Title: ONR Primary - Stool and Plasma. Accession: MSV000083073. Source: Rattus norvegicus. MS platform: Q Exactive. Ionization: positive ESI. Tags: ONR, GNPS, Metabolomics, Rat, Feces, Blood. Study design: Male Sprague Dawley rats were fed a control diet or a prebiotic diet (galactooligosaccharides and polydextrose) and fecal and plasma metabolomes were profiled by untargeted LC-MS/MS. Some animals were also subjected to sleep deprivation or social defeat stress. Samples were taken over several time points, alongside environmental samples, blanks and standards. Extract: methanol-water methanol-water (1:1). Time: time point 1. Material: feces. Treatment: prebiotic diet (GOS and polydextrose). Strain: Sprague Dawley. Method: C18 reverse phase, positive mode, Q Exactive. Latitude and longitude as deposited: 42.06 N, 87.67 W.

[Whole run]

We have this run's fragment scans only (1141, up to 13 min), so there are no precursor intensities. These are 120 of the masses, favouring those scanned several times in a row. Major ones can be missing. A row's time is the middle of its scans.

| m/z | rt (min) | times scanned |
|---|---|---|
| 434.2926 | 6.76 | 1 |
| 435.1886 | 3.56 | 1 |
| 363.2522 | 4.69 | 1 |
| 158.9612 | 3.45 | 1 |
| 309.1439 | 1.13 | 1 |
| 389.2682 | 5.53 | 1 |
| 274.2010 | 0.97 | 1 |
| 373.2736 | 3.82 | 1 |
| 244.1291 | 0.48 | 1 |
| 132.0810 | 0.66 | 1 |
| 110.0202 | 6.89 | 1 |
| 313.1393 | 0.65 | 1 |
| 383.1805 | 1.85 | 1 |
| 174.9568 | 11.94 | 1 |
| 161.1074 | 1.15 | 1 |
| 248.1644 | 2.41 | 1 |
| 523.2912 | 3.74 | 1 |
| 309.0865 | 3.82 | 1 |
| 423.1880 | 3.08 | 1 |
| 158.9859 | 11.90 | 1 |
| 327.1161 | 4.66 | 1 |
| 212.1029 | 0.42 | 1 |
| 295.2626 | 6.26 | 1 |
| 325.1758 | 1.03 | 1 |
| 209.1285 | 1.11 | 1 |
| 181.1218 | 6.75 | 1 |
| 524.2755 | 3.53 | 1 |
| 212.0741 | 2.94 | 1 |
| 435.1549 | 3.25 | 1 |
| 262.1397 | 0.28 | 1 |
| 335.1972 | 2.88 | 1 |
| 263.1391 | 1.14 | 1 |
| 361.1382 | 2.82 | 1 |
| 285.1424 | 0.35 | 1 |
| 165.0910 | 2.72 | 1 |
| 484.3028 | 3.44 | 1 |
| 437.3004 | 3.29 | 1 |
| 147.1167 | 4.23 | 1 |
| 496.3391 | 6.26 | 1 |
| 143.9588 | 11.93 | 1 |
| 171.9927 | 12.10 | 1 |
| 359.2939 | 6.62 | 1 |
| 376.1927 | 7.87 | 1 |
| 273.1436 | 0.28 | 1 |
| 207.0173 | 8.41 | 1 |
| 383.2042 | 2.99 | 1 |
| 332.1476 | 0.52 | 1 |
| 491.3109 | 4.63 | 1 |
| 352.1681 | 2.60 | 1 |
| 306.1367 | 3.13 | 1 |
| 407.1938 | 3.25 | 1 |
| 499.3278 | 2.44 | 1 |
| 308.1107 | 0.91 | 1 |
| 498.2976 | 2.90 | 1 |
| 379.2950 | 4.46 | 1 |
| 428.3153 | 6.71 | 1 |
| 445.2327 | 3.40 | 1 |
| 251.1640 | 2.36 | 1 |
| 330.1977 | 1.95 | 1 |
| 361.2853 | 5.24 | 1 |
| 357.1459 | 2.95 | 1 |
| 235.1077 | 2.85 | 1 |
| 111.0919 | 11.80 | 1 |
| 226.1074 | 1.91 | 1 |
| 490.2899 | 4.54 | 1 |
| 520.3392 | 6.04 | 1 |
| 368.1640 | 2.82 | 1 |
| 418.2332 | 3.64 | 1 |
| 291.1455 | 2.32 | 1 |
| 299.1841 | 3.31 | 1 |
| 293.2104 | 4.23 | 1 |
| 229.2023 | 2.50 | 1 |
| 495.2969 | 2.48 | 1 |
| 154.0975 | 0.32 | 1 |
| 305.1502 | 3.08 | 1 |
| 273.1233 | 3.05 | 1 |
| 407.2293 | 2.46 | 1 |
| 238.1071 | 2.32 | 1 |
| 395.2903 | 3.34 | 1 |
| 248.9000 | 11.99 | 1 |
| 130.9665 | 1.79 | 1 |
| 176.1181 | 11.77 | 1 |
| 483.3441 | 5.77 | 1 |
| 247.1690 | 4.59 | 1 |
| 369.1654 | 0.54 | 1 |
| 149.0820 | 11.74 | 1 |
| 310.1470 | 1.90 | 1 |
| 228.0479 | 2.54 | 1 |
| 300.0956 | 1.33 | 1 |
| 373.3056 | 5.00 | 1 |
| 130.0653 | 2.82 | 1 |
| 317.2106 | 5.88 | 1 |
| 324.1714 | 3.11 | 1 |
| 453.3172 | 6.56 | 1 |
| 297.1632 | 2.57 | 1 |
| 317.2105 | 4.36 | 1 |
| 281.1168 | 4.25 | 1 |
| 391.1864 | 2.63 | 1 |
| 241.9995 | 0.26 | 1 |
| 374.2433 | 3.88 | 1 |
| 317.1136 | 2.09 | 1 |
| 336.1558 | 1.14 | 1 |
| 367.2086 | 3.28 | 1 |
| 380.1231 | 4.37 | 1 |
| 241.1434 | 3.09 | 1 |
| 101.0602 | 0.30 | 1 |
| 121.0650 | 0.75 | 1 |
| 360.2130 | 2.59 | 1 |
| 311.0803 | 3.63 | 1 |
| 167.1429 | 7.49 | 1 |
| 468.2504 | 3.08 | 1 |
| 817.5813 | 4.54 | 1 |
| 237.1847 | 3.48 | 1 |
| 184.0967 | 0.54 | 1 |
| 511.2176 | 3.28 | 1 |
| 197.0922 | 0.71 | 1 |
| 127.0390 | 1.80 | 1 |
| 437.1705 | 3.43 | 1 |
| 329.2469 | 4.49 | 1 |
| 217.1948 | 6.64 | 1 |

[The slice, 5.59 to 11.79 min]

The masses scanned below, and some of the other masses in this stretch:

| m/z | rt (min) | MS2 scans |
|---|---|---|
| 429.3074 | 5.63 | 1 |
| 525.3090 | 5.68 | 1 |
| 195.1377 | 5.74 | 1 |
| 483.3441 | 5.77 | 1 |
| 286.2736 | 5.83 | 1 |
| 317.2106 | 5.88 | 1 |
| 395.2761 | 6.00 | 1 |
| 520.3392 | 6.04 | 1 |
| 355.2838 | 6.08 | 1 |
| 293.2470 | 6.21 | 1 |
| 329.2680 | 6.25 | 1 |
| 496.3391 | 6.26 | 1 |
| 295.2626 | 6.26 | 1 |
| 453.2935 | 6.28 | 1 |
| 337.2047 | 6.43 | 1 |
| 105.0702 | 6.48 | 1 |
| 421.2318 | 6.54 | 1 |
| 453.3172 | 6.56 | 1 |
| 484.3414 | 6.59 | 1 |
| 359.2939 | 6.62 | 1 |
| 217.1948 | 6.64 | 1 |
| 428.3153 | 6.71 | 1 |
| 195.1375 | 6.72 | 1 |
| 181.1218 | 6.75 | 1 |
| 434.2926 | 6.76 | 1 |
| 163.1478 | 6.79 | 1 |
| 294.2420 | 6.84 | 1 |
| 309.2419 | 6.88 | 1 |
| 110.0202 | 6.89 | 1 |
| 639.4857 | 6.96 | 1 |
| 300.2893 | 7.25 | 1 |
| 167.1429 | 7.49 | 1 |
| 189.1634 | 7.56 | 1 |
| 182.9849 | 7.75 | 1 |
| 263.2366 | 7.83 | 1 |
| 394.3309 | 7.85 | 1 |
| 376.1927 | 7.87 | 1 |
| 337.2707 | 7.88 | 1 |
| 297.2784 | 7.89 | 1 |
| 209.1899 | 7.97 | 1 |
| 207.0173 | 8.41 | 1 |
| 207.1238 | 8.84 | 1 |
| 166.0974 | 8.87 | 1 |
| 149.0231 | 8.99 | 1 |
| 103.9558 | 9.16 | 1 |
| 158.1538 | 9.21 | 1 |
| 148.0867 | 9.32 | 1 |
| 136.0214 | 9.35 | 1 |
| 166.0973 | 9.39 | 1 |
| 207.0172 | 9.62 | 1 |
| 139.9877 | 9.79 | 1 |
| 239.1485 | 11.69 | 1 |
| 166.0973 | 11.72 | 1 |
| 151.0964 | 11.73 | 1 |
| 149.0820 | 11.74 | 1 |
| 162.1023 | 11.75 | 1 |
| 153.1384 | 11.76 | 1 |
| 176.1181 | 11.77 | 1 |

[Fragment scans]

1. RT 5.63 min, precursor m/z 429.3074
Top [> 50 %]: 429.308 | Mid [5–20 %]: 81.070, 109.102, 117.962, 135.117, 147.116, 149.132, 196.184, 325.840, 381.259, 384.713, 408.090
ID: Ion C24H42N2NaO3+, likely [M+Na]+ of C24H42N2O3; structure open. Another ion of the same compound would help confirm this.
Peaks: 81.070: C6H9+; 109.102: C8H13+; 135.117: C10H15+; 147.116: C11H15+; 149.132: C11H17+; 429.308: C24H42N2NaO3+ precursor

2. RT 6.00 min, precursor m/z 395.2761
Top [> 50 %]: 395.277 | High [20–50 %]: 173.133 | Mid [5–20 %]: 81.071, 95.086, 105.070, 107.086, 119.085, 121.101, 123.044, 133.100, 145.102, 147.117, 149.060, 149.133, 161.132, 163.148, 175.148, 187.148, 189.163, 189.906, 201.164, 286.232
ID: Best ion formula, uncertain: C21H40NaO5+. Another ion of the same compound would help confirm this.
Peaks: 81.071: C6H9+; 95.086: C7H11+; 105.070: C8H9+; 107.086: C8H11+; 119.085: C9H11+; 121.101: C9H13+; 123.044: C7H7O2+; 133.100: C10H13+; 145.102: C11H13+; 147.117: C11H15+; 149.060: C9H9O2+; 149.133: C11H17+; 161.132: C12H17+; 163.148: C12H19+; 173.133: C13H17+; 175.148: C13H19+; 187.148: C14H19+; 201.164: C15H21+; 395.277: C21H40NaO5+ precursor

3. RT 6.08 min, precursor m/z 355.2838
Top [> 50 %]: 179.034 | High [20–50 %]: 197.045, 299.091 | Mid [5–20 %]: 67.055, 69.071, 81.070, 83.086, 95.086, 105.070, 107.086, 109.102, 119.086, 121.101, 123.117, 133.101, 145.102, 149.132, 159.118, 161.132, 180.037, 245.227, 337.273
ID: Ion formula C21H39O4+; adduct and structure open.

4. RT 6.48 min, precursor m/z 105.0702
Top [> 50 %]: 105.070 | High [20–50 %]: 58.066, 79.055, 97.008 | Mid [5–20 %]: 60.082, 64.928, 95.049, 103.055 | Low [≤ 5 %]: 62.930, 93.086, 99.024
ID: Ion formula C8H9+; adduct and structure open. A better scan would help confirm this.

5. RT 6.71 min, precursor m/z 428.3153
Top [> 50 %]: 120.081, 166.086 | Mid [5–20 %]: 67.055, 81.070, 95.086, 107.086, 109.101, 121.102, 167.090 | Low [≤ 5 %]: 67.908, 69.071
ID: Ion C27H42NO3+, likely [M+H]+ of C27H41NO3; structure open.
Peaks: 67.055: C5H7+; 69.071: C5H9+; 81.070: C6H9+; 95.086: C7H11+; 107.086: C8H11+; 109.101: C8H13+; 120.081: C8H10N+; 121.102: C9H13+; 166.086: C9H12NO2+

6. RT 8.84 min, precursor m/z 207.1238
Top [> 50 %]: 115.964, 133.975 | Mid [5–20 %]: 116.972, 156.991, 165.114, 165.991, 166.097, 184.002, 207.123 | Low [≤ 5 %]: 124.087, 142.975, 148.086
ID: Ion formula C10H15N4O+; adduct and structure open. A better scan would help confirm this. Much of the strong signal is not assigned to this ion.

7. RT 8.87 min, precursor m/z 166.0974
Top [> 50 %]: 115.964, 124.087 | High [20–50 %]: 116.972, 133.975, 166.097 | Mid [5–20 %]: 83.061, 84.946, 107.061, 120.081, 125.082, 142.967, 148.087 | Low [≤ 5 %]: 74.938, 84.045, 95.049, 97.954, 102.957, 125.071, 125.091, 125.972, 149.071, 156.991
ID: Ion formula C8H12N3O+; adduct and structure open. A better scan would help confirm this. Much of the strong signal is not assigned to this ion.

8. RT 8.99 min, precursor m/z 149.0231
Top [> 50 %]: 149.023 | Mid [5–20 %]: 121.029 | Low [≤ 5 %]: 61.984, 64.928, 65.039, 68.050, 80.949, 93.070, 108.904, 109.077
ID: Ion formula C8H5O3+; adduct and structure open.

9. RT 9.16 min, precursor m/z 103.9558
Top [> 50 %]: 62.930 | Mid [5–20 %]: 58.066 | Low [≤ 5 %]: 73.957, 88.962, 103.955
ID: Reads as inorganic or metal-containing ion. A better scan would help confirm this.

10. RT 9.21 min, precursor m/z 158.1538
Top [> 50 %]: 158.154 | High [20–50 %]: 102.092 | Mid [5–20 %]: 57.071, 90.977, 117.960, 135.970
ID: Ion C9H20NO+, likely [M+H]+ of C9H19NO; structure open.
Peaks: 57.071: C4H9+; 102.092: C5H12NO+; 158.154: C9H20NO+ precursor
Possible structures for C9H19NO [M+H]+ (probability): N,N-dibutylformamide, CCCCN(C=O)CCCC 43%; N-tert-butyl-2,2-dimethylpropanamide, CC(C)(C)NC(=O)C(C)(C)C 7%; other 50%

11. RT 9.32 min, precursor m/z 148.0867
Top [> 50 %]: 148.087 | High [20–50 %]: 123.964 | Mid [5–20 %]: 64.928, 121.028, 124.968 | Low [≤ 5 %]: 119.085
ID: Best ion formula, uncertain: C8H10N3+. A better scan would help confirm this.

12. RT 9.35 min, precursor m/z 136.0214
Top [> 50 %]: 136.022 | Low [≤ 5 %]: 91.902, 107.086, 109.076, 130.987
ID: Best ion formula, uncertain: C7H6NS+.

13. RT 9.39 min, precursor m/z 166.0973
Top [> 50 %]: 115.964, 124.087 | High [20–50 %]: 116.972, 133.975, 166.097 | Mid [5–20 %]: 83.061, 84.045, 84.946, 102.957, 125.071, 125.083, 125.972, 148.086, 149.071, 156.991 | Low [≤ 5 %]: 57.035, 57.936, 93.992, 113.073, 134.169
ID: Ion formula C8H12N3O+; adduct and structure open. A better scan would help confirm this. Much of the strong signal is not assigned to this ion.

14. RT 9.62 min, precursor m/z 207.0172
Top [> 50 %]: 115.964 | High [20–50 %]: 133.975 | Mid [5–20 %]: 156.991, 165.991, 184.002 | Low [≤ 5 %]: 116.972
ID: Reads as inorganic or metal-containing ion. A better scan would help confirm this.

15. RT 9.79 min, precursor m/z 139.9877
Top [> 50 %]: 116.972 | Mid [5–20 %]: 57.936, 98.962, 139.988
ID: Reads as inorganic or metal-containing ion.

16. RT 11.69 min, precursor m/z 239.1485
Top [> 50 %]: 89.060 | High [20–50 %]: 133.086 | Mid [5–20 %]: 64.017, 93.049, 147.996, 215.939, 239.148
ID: [M+H]+ of C10H22O6, probably pentaethylene glycol, OCCOCCOCCOCCOCCO.
Peaks: 89.060: C4H9O2+ from *CCOCCO; 133.086: C6H13O3+ from *CCOCCOCCO; 239.148: C10H23O6+ precursor
Possible structures for C10H22O6 [M+H]+ (probability): pentaethylene glycol, OCCOCCOCCOCCOCCO 71%; other 29%

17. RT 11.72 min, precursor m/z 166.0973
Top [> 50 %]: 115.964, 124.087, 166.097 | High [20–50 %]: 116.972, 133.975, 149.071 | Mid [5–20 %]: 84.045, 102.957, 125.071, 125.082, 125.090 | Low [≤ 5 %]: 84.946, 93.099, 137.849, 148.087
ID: Ion formula C8H12N3O+; adduct and structure open. A better scan would help confirm this.

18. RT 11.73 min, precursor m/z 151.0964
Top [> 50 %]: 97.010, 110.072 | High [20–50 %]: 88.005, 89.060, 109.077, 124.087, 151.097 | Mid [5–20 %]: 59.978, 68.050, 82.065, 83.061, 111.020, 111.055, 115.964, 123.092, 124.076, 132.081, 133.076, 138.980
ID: Neutral losses: HCN to 124.087. Small ions: 124.087 C6H10N3+, 123.092 C7H11N2+, 110.072 C5H8N3+, 109.077 C6H9N2+, 89.060 C4H9O2+, 83.061 C4H7N2+, 82.065 C5H8N+, 68.050 C4H6N+. Possible markers: 110.072 (histidine immonium), 89.060 (polyethylene glycol unit). No confident formula. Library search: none.

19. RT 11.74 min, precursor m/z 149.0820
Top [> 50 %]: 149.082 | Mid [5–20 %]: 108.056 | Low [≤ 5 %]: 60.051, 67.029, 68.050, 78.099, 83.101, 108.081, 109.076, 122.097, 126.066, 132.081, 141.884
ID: Ion formula C7H9N4+; adduct and structure open. A better scan would help confirm this.

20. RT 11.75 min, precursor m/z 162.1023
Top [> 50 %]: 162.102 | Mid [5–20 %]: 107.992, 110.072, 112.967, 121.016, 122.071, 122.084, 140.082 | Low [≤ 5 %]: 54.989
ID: Ion C9H12N3+, likely [M+H]+ of C9H11N3; structure open.
Peaks: 110.072: C5H8N3+; 122.071: C6H8N3+; 122.084: C7H10N2+•; 162.102: C9H12N3+ precursor

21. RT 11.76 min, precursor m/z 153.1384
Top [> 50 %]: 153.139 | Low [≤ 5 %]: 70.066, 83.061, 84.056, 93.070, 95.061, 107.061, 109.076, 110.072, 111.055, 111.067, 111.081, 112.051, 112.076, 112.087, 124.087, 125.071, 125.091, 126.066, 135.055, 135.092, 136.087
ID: Ion formula C9H17N2+; adduct and structure open. A better scan would help confirm this.

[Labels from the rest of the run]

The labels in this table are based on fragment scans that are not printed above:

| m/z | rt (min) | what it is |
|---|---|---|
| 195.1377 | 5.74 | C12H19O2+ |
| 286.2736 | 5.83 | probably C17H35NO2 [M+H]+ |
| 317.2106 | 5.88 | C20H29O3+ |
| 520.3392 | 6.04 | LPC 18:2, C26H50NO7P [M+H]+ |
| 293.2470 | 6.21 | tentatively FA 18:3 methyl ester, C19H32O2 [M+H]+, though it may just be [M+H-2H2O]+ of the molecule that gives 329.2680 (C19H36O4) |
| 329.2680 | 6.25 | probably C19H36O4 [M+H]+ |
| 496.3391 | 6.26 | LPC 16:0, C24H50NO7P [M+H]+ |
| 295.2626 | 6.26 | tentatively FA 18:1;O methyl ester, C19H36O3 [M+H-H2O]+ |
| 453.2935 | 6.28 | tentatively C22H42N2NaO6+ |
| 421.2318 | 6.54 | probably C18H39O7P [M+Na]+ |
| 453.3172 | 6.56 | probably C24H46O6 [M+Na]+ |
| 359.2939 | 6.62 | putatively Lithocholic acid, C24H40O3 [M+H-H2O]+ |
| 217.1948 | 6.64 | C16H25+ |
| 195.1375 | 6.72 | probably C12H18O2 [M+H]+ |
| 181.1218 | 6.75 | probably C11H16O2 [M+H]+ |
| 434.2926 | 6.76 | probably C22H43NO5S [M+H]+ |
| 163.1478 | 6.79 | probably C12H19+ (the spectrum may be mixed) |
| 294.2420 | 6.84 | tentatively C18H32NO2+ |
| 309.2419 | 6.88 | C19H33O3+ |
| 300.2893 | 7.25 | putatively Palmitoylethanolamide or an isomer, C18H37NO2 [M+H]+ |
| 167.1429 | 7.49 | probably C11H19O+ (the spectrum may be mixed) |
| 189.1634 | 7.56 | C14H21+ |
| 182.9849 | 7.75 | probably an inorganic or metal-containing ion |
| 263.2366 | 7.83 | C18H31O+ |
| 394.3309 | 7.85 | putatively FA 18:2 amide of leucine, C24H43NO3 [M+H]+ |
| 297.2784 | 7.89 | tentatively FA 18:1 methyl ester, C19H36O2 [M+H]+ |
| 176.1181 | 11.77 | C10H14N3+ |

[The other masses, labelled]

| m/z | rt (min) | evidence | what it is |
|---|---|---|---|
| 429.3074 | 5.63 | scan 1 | probably C24H42N2O3 [M+Na]+ |
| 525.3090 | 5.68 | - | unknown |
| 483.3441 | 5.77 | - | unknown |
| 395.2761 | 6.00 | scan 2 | tentatively C21H40NaO5+ |
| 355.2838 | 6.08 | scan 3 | probably C21H39O4+ |
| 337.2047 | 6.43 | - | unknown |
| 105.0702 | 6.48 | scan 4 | probably C8H9+ |
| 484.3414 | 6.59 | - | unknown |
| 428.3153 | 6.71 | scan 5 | probably C27H41NO3 [M+H]+ |
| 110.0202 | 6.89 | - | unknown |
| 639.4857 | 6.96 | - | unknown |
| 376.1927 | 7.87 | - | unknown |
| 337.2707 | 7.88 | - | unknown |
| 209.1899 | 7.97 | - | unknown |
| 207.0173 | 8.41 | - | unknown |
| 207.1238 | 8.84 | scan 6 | probably C10H15N4O+ (the spectrum may be mixed) |
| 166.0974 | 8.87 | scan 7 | probably C8H12N3O+ (the spectrum may be mixed) |
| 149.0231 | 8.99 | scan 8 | probably C8H5O3+ |
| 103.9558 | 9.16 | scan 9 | probably an inorganic or metal-containing ion |
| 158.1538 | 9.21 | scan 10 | probably C9H19NO [M+H]+ |
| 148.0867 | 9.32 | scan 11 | tentatively C8H10N3+ |
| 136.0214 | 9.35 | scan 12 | tentatively C7H6NS+ |
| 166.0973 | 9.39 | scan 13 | probably C8H12N3O+ (the spectrum may be mixed) |
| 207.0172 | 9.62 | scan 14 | probably an inorganic or metal-containing ion |
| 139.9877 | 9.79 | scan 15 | probably an inorganic or metal-containing ion |
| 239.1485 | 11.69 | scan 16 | likely pentaethylene glycol, C10H22O6 [M+H]+, usually a lab contaminant |
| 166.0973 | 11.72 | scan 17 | probably C8H12N3O+ |
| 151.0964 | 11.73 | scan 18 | unknown |
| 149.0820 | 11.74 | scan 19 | probably C7H9N4+ |
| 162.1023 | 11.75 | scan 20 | probably C9H11N3 [M+H]+ |
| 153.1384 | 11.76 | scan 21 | probably C9H17N2+ |